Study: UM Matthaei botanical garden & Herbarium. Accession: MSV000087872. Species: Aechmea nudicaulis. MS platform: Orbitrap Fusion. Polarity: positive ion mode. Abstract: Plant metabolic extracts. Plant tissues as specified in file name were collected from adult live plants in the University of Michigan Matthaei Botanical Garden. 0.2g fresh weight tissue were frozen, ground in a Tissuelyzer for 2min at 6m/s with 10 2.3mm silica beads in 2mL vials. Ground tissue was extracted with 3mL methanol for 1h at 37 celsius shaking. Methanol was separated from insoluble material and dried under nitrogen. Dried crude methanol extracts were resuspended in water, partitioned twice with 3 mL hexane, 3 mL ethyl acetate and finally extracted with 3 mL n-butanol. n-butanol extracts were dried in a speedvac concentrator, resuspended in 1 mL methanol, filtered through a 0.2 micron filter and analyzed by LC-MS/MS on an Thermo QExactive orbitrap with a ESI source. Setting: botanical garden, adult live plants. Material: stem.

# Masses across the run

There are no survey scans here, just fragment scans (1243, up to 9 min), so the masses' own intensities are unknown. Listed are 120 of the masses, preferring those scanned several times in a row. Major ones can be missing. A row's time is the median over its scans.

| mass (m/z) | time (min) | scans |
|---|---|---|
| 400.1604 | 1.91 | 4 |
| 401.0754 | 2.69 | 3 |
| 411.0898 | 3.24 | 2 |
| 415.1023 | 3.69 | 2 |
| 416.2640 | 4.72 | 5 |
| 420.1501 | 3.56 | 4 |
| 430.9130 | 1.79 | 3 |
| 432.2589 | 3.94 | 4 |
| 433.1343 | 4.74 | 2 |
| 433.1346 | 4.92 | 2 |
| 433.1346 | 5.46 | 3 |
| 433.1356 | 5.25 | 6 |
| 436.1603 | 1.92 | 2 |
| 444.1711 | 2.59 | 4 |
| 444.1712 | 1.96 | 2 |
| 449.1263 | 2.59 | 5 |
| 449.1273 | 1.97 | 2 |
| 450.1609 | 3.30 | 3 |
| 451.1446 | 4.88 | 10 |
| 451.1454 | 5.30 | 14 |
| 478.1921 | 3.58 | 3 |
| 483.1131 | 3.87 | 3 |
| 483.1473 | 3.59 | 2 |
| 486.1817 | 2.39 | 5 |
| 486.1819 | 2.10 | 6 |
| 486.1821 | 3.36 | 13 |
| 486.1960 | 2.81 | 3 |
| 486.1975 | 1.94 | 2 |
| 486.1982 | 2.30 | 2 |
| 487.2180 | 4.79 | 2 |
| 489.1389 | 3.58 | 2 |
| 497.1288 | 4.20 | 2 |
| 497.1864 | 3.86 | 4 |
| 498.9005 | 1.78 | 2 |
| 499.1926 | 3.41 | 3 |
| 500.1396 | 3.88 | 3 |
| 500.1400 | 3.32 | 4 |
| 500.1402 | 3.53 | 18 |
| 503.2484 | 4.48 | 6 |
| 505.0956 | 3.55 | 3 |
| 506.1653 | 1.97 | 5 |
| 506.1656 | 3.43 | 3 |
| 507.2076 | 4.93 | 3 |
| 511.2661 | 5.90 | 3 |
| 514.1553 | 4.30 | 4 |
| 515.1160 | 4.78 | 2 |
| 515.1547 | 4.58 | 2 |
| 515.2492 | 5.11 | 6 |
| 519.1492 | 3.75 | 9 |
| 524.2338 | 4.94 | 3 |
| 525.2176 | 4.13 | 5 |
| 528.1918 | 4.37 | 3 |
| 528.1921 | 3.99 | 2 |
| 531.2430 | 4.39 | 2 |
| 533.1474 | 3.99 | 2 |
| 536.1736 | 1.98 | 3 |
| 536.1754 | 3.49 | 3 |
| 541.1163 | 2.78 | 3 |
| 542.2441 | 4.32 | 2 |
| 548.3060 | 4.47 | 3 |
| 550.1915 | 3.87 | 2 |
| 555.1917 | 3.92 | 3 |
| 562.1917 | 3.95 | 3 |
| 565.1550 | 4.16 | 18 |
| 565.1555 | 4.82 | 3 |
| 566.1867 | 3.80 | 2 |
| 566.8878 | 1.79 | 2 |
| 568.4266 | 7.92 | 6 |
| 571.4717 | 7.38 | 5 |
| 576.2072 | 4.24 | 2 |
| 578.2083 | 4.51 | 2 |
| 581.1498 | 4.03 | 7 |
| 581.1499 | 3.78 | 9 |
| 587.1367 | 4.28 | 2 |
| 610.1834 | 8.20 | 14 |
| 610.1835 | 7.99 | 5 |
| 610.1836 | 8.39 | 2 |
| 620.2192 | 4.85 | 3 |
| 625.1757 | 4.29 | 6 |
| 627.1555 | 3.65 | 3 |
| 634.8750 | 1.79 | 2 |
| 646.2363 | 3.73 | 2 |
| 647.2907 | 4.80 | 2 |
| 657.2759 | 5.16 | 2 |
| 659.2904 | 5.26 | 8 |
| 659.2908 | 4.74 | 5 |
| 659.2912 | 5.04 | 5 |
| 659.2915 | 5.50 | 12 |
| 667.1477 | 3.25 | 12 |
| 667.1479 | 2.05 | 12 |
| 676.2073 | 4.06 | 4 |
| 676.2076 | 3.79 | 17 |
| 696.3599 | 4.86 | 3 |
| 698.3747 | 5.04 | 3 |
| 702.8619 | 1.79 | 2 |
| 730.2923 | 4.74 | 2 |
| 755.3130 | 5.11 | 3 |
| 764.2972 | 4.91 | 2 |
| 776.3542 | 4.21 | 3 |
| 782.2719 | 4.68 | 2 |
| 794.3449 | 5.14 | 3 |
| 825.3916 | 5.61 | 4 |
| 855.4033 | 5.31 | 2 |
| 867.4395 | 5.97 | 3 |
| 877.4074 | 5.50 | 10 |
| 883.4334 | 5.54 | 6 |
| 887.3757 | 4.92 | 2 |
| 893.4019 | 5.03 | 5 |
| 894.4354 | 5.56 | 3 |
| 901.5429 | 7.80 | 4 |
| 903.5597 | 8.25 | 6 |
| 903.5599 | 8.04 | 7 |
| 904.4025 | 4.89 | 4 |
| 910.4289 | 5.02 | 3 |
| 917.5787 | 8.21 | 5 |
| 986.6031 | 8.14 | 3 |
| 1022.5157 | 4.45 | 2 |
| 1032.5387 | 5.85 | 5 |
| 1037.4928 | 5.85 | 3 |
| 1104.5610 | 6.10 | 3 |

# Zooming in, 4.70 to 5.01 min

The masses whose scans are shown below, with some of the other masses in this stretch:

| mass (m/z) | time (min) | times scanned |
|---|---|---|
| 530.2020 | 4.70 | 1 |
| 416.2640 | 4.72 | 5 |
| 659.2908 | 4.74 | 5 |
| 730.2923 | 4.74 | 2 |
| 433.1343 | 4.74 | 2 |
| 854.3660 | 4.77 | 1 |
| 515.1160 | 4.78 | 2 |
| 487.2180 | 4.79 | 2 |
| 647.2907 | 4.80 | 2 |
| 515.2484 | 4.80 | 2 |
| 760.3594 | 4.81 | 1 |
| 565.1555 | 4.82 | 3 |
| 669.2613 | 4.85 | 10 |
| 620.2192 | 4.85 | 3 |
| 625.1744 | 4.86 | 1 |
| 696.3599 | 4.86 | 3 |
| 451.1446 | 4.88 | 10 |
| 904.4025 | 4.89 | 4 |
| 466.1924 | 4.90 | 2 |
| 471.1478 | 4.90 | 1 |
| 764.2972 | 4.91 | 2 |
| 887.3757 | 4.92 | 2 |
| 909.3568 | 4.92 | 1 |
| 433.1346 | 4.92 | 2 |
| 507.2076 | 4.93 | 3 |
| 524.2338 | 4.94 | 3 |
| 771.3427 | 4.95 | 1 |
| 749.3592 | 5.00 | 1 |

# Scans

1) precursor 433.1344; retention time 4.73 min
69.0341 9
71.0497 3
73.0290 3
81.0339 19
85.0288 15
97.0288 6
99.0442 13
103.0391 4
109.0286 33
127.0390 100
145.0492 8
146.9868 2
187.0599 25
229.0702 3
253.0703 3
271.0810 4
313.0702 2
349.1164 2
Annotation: Ion formula C18H25O12+; adduct and structure open. Class: Saccharolipids.
Assigned peaks: 271.0810 = C12H15O7+ (C6H10O5 lost) | 187.0599 = C8H11O5+ | 109.0286 = C6H5O2+ | 103.0391 = C4H7O3+ | 99.0442 = C5H7O2+ | 97.0288 = C5H5O2+ | 85.0288 = C4H5O2+ | 81.0339 = C5H5O+ | 69.0341 = C4H5O+

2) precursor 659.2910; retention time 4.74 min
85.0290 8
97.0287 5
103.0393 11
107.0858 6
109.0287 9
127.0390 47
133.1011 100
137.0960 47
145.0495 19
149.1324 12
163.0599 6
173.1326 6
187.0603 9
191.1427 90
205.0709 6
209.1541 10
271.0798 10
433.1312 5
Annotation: Ion C31H47O15+, likely [M+H]+ of C31H46O15; structure open.
Assigned peaks: 271.0798 = C12H15O7+ | 209.1541 = C13H21O2+ | 205.0709 = C8H13O6+ | 191.1427 = C13H19O+ | 187.0603 = C8H11O5+ | 173.1326 = C13H17+ | 163.0599 = C6H11O5+ | 149.1324 = C11H17+ | 137.0960 = C9H13O+ | 133.1011 = C10H13+ | 109.0287 = C6H5O2+ | 107.0858 = C8H11+ | 103.0393 = C4H7O3+ | 97.0287 = C5H5O2+ | 85.0290 = C4H5O2+

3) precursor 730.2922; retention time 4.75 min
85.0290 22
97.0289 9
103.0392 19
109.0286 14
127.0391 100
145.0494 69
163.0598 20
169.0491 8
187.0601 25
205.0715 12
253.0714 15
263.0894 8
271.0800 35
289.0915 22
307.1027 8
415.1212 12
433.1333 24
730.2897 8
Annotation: Ion C33H48NO17+, likely [M+NH4]+ of C33H44O17; structure open.
Assigned peaks: 730.2897 = C33H48NO17+ precursor | 433.1333 = C18H25O12+ | 415.1212 = C18H23O11+ | 307.1027 = C12H19O9+ | 289.0915 = C12H17O8+ | 271.0800 = C12H15O7+ | 253.0714 = C12H13O6+ | 205.0715 = C8H13O6+ | 187.0601 = C8H11O5+ | 169.0491 = C8H9O4+ | 163.0598 = C6H11O5+ | 109.0286 = C6H5O2+ | 103.0392 = C4H7O3+ | 97.0289 = C5H5O2+ | 85.0290 = C4H5O2+

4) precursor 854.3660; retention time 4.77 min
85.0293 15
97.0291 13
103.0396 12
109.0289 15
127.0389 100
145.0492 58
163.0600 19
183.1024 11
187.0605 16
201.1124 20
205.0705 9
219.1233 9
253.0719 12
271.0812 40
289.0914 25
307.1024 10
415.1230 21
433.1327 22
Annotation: Low-mass fragments fit 109.0289 C6H5O2+, 103.0396 C4H7O3+, 97.0291 C5H5O2+.

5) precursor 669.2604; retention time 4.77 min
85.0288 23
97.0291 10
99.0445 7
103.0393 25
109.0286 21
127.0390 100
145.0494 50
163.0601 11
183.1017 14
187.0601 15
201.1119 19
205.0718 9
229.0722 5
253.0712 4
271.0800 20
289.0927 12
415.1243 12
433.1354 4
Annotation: Tentative formulas, best first: C28H45O18+, score 0.89. The first would be C28H44O18 as [M+H]+. If C28H45O18+: assigned ions: 433.1354 C18H25O12+, 415.1243 C18H23O11+, 289.0927 C12H17O8+, 271.0800 C12H15O7+, 253.0712 C12H13O6+, 201.1119 C10H17O4+, 187.0601 C8H11O5+, 183.1017 C10H15O3+, 163.0601 C6H11O5+, 109.0286 C6H5O2+, 103.0393 C4H7O3+, 99.0445 C5H7O2+, 97.0291 C5H5O2+, 85.0288 C4H5O2+.

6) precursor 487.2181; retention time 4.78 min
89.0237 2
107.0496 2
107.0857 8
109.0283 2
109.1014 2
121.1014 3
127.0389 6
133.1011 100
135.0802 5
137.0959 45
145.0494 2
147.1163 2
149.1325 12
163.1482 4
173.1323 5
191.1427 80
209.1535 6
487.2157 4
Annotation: Tentative composition C23H35O11+. Another ion of the same compound would help confirm this.
Assigned peaks: 487.2157 = C23H35O11+ precursor | 209.1535 = C13H21O2+ | 191.1427 = C13H19O+ | 173.1323 = C13H17+ | 149.1325 = C11H17+ | 137.0959 = C9H13O+ | 135.0802 = C9H11O+ | 133.1011 = C10H13+ | 107.0857 = C8H11+

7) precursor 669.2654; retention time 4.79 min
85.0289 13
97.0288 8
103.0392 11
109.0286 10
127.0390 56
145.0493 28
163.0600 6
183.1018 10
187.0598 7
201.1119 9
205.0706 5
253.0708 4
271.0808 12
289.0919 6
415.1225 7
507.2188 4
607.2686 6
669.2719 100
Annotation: Tentative formulas, best first: C32H46O13P+, score 0.13. Low-mass fragments fit 109.0286 C6H5O2+, 103.0392 C4H7O3+, 97.0288 C5H5O2+, 85.0289 C4H5O2+.

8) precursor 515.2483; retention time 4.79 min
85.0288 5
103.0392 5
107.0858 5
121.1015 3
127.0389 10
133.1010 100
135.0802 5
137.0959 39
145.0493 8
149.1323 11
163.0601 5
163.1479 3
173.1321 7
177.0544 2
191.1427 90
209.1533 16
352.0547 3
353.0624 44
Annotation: Ion C25H39O11+, likely [M+H]+ of C25H38O11; structure open.
Assigned peaks: 209.1533 = C13H21O2+ | 191.1427 = C13H19O+ | 173.1321 = C13H17+ | 163.0601 = C6H11O5+ | 149.1323 = C11H17+ | 137.0959 = C9H13O+ | 135.0802 = C9H11O+ | 133.1010 = C10H13+ | 107.0858 = C8H11+ | 103.0392 = C4H7O3+ | 85.0288 = C4H5O2+
Chance of each structure for C25H38O11 [M+H]+: CC1=CC(=O)CC(C)(C)C1C=CC(C)OC1OC(COC(=O)CC(C)(O)CC(=O)O)C(O)C(O)C1O (in silico) (9%) | CC1=CC(=O)CC(C)(C)C1C=CC(C)OC1OC(CO)C(O)C(OC(=O)CC(C)(O)CC(=O)O)C1O (in silico) (7%) | other (84%)

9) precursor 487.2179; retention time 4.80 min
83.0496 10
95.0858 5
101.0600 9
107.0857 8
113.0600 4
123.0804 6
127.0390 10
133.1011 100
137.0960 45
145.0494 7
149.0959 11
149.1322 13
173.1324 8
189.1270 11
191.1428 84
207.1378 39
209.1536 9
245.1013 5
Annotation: Tentative composition C23H35O11+. Another ion of the same compound would help confirm this.
Assigned peaks: 245.1013 = C11H17O6+ | 209.1536 = C13H21O2+ | 207.1378 = C13H19O2+ | 191.1428 = C13H19O+ | 189.1270 = C13H17O+ | 173.1324 = C13H17+ | 149.1322 = C11H17+ | 149.0959 = C10H13O+ | 137.0960 = C9H13O+ | 133.1011 = C10H13+ | 123.0804 = C8H11O+ | 113.0600 = C6H9O2+ | 107.0857 = C8H11+ | 101.0600 = C5H9O2+ | 95.0858 = C7H11+ | 83.0496 = C5H7O+

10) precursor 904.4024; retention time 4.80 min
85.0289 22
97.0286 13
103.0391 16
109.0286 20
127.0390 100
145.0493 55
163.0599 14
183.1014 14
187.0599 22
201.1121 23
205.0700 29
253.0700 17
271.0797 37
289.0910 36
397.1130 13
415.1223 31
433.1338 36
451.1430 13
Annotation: Low-mass fragments fit 109.0286 C6H5O2+, 103.0391 C4H7O3+, 97.0286 C5H5O2+, 85.0289 C4H5O2+.

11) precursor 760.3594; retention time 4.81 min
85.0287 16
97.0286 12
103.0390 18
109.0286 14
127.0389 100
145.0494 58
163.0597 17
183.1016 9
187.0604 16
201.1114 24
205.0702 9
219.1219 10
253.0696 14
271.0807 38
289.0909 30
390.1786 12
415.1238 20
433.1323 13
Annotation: Low-mass fragments fit 109.0286 C6H5O2+, 103.0390 C4H7O3+, 97.0286 C5H5O2+, 85.0287 C4H5O2+.

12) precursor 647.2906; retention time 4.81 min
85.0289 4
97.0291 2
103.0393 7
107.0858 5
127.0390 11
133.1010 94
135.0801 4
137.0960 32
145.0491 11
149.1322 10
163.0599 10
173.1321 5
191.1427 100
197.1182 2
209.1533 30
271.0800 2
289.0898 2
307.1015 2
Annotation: Ion formula C30H47O15+; adduct and structure open.
Assigned peaks: 209.1533 = C13H21O2+ | 191.1427 = C13H19O+ | 173.1321 = C13H17+ | 163.0599 = C6H11O5+ | 149.1322 = C11H17+ | 137.0960 = C9H13O+ | 133.1010 = C10H13+ | 107.0858 = C8H11+ | 103.0393 = C4H7O3+ | 85.0289 = C4H5O2+
Chance of each structure for C30H46O15 [M+H]+: CC1=CC(=O)CC(C)(C)C1C=CC(C)OC1OC(COC(=O)CC(C)(O)CC(=O)O)C(O)C(O)C1OC1OCC(O)(CO)C1O (in silico) (15%) | other (85%)

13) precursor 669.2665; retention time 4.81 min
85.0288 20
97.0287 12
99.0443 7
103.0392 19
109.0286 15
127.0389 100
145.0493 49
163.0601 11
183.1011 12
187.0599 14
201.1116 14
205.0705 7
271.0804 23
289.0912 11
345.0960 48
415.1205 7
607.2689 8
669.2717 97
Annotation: Tentative formulas, best first: C39H41O10+, score 0.10. Low-mass fragments fit 109.0286 C6H5O2+, 103.0392 C4H7O3+, 99.0443 C5H7O2+, 97.0287 C5H5O2+, 85.0288 C4H5O2+.

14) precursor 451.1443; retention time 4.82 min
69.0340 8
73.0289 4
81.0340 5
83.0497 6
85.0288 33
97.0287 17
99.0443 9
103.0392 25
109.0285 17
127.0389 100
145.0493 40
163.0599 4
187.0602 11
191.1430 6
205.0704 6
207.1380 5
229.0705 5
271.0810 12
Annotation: Ion formula C18H27O13+; adduct and structure open.
Assigned peaks: 271.0810 = C12H15O7+ (C6H12O6 lost) | 229.0705 = C10H13O6+ | 207.1380 = C13H19O2+ | 205.0704 = C8H13O6+ | 191.1430 = C13H19O+ | 187.0602 = C8H11O5+ | 163.0599 = C6H11O5+ | 109.0285 = C6H5O2+ | 103.0392 = C4H7O3+ | 99.0443 = C5H7O2+ | 97.0287 = C5H5O2+ | 85.0288 = C4H5O2+ | 83.0497 = C5H7O+ | 81.0340 = C5H5O+ | 73.0289 = C3H5O2+ | 69.0340 = C4H5O+

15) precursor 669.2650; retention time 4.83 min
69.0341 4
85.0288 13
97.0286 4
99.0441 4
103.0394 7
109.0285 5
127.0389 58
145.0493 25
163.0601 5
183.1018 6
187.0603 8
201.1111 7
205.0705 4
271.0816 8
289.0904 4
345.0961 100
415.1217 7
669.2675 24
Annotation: Tentative composition C34H41N2O12+. Another ion of the same compound would help confirm this.
Assigned peaks: 669.2675 = C34H41N2O12+ precursor | 415.1217 = C18H23O11+ | 345.0961 = C18H17O7+ | 289.0904 = C12H17O8+ | 271.0816 = C12H15O7+ | 201.1111 = C10H17O4+ | 187.0603 = C8H11O5+ | 183.1018 = C10H15O3+ | 163.0601 = C6H11O5+ | 109.0285 = C6H5O2+ | 103.0394 = C4H7O3+ | 99.0441 = C5H7O2+ | 97.0286 = C5H5O2+ | 85.0288 = C4H5O2+

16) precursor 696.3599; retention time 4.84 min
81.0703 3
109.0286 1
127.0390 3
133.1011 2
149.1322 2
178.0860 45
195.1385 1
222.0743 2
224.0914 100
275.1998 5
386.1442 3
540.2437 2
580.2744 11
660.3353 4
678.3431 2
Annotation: Tentative formulas, best first: C35H54NO13+, score 0.33.

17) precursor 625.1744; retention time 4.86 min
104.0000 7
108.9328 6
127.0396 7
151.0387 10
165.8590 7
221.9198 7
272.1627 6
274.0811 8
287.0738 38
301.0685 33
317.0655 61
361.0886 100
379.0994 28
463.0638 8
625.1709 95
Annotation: Ion C26H34NaO16+, likely [M+Na]+ of C26H34O16; structure open. Class: Cinnamic acids and derivatives.
Assigned peaks: 625.1709 = C26H34NaO16+ precursor | 379.0994 = C16H20NaO9+ | 361.0886 = C16H18NaO8+ | 317.0655 = C16H13O7+ | 301.0685 = C14H14NaO6+ | 287.0738 = C10H16NaO8+ | 151.0387 = C8H7O3+

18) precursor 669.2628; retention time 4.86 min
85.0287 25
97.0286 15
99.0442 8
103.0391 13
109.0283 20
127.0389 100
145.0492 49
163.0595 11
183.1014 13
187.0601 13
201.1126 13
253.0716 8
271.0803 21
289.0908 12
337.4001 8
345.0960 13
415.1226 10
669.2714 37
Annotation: Tentative formulas, best first: C28H45O18+, score 0.21. Low-mass fragments fit 109.0283 C6H5O2+, 103.0391 C4H7O3+, 99.0442 C5H7O2+, 97.0286 C5H5O2+, 85.0287 C4H5O2+.

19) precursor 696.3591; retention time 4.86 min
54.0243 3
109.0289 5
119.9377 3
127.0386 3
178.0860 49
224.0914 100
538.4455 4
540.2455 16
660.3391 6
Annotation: Tentative formulas, best first: C35H54NO13+, score 0.62. The first would be C35H50O13 as [M+NH4]+. If C35H54NO13+: assigned product ions: 660.3391 C35H50NO11+, 540.2455 C26H38NO11+, 224.0914 C11H14NO4+, 178.0860 C10H12NO2+, 109.0289 C6H5O2+.

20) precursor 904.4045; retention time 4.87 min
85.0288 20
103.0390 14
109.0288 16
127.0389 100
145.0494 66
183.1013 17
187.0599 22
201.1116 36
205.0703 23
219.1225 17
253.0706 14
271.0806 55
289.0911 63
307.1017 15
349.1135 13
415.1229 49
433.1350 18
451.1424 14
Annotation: Low-mass fragments fit 109.0288 C6H5O2+, 103.0390 C4H7O3+, 85.0288 C4H5O2+.

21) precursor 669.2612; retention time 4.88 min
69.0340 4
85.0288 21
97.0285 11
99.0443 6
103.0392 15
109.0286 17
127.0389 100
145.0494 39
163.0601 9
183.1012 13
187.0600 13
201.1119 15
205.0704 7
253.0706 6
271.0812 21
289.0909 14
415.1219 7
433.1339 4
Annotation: Tentative formulas, best first: C28H45O18+, score 0.72. The first would be C28H44O18 as [M+H]+. If C28H45O18+: assigned ions: 415.1219 C18H23O11+, 289.0909 C12H17O8+, 271.0812 C12H15O7+, 253.0706 C12H13O6+, 205.0704 C8H13O6+, 201.1119 C10H17O4+, 187.0600 C8H11O5+, 183.1012 C10H15O3+, 163.0601 C6H11O5+, 109.0286 C6H5O2+, 103.0392 C4H7O3+, 99.0443 C5H7O2+, 97.0285 C5H5O2+, 85.0288 C4H5O2+, 69.0340 C4H5O+.

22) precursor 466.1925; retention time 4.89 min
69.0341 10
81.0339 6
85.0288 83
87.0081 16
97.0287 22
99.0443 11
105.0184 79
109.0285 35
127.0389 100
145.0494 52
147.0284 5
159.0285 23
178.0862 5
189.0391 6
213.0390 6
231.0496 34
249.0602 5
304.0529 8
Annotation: Ion C19H32NO12+, likely [M+NH4]+ of C19H28O12; structure open.
Assigned peaks: 249.0602 = C9H13O8+ | 231.0496 = C9H11O7+ | 213.0390 = C9H9O6+ | 189.0391 = C7H9O6+ | 178.0862 = C10H12NO2+ | 159.0285 = C6H7O5+ | 147.0284 = C5H7O5+ | 109.0285 = C6H5O2+ | 105.0184 = C3H5O4+ | 99.0443 = C5H7O2+ | 97.0287 = C5H5O2+ | 87.0081 = C3H3O3+ | 85.0288 = C4H5O2+ | 81.0339 = C5H5O+ | 69.0341 = C4H5O+

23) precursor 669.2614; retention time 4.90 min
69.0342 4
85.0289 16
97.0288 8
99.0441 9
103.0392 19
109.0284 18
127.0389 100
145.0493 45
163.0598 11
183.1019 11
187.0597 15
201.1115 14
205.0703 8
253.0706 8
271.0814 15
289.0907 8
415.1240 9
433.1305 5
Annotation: Tentative formulas, best first: C28H45O18+, score 0.60. The first would be C28H44O18 as [M+H]+. If C28H45O18+: fragment formulas: 415.1240 C18H23O11+, 289.0907 C12H17O8+, 271.0814 C12H15O7+, 253.0706 C12H13O6+, 205.0703 C8H13O6+, 201.1115 C10H17O4+, 187.0597 C8H11O5+, 183.1019 C10H15O3+, 163.0598 C6H11O5+, 109.0284 C6H5O2+, 103.0392 C4H7O3+, 99.0441 C5H7O2+, 97.0288 C5H5O2+, 85.0289 C4H5O2+, 69.0342 C4H5O+.

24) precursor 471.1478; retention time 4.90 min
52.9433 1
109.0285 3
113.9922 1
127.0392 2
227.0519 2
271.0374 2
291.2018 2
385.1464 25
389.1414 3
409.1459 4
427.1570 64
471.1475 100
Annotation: Comes out with scan 22, and the two masses fit one molecule, C19H28O12, as [M+NH4]+ there and [M+Na]+ here. The ion is then C19H28NaO12+.
Assigned peaks: 471.1475 = C19H28NaO12+ precursor | 427.1570 = C18H28NaO10+ (CO2 lost) | 409.1459 = C18H26NaO9+ (CH2O3 lost) | 389.1414 = C15H26NaO10+ (C4H2O2 lost) | 385.1464 = C16H26NaO9+ (C3H2O3 lost) | 109.0285 = C6H5O2+

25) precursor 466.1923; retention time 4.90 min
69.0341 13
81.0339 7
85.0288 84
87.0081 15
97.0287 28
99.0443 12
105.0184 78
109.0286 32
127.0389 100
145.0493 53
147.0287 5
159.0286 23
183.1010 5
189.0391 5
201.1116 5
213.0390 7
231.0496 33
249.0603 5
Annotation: Ion C19H32NO12+, likely [M+NH4]+ of C19H28O12; structure open.
Assigned peaks: 249.0603 = C9H13O8+ | 231.0496 = C9H11O7+ | 213.0390 = C9H9O6+ | 201.1116 = C10H17O4+ | 189.0391 = C7H9O6+ | 183.1010 = C10H15O3+ | 159.0286 = C6H7O5+ | 147.0287 = C5H7O5+ | 109.0286 = C6H5O2+ | 105.0184 = C3H5O4+ | 99.0443 = C5H7O2+ | 97.0287 = C5H5O2+ | 87.0081 = C3H3O3+ | 85.0288 = C4H5O2+ | 81.0339 = C5H5O+ | 69.0341 = C4H5O+

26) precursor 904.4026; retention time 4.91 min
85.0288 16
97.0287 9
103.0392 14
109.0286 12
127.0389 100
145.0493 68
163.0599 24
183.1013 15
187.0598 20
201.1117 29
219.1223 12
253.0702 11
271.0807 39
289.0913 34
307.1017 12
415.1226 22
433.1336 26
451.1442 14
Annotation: Low-mass fragments fit 109.0286 C6H5O2+, 103.0392 C4H7O3+, 97.0287 C5H5O2+, 85.0288 C4H5O2+.

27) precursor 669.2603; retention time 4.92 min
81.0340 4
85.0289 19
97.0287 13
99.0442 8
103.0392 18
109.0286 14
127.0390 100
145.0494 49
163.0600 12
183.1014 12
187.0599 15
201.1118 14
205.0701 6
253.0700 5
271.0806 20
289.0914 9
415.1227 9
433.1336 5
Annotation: Tentative formulas, best first: C28H45O18+, score 0.89. The first would be C28H44O18 as [M+H]+. If C28H45O18+: fragments: 433.1336 C18H25O12+, 415.1227 C18H23O11+, 289.0914 C12H17O8+, 271.0806 C12H15O7+, 253.0700 C12H13O6+, 205.0701 C8H13O6+, 201.1118 C10H17O4+, 187.0599 C8H11O5+, 183.1014 C10H15O3+, 163.0600 C6H11O5+, 109.0286 C6H5O2+, 103.0392 C4H7O3+, 99.0442 C5H7O2+, 97.0287 C5H5O2+, 85.0289 C4H5O2+.

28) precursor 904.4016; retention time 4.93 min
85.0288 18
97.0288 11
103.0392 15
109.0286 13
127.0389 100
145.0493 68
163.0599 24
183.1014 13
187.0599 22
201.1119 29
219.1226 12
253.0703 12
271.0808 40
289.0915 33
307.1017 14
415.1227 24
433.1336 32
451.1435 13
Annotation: Low-mass fragments fit 109.0286 C6H5O2+, 103.0392 C4H7O3+, 97.0288 C5H5O2+, 85.0288 C4H5O2+.

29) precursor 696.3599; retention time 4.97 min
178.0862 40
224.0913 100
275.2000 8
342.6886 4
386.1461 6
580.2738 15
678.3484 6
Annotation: Tentative composition C33H55NNaO13+. Another ion of the same compound would help confirm this.
Assigned peaks: 678.3484 = C33H53NNaO12+ (H2O lost) | 580.2738 = C27H43NNaO11+ (C6H12O2 lost) | 386.1461 = C17H24NO9+ | 275.2000 = C18H27O2+ | 224.0913 = C11H14NO4+ | 178.0862 = C10H12NO2+

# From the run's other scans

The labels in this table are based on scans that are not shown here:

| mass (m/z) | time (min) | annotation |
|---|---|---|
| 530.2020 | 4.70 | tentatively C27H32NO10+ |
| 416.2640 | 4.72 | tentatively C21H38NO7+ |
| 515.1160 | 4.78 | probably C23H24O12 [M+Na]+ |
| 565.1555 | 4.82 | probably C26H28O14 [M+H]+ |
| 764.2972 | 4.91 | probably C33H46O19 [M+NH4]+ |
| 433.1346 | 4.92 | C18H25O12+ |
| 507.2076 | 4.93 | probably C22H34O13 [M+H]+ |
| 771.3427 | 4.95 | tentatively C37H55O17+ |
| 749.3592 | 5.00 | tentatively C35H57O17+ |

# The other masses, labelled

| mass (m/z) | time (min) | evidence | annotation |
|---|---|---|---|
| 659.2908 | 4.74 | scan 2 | probably C31H46O15 [M+H]+ |
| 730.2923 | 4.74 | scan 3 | probably C33H44O17 [M+NH4]+ |
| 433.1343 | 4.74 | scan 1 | C18H25O12+ |
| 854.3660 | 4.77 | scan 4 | unknown |
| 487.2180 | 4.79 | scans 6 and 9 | tentatively C23H35O11+ |
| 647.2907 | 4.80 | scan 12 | C30H47O15+ |
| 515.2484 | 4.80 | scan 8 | probably C25H38O11 [M+H]+ |
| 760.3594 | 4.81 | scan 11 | unknown |
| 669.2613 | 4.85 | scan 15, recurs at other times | tentatively C34H41N2O12+ (perhaps background, or a peak's tail) |
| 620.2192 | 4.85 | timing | probably [M+NH4]+ of the molecule that gives 625.1744 (C26H34O16) |
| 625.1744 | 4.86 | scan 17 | probably C26H34O16 [M+Na]+ |
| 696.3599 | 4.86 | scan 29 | tentatively C33H55NNaO13+ |
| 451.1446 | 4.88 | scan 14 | C18H27O13+ |
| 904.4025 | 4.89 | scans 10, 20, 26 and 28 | unknown |
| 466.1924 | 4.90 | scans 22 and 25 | probably C19H28O12 [M+NH4]+ |
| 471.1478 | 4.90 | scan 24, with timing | probably [M+Na]+ of the molecule that gives 466.1924 (C19H28O12) |
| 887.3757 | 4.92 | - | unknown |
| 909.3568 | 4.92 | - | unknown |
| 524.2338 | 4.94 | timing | probably [M+NH4]+ of the molecule that gives 507.2076 (C22H34O13) |

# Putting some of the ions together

- At 4.86 min, 2 masses probably come from one molecule, C26H34O16: 625.1744 [M+Na]+ and 620.2192 [M+NH4]+.
- At 4.90 min, 2 masses probably come from one molecule, C19H28O12: 466.1924 [M+NH4]+ and 471.1478 [M+Na]+.
- At 4.93 min, 2 masses probably come from one molecule, C22H34O13: 507.2076 [M+H]+ and 524.2338 [M+NH4]+.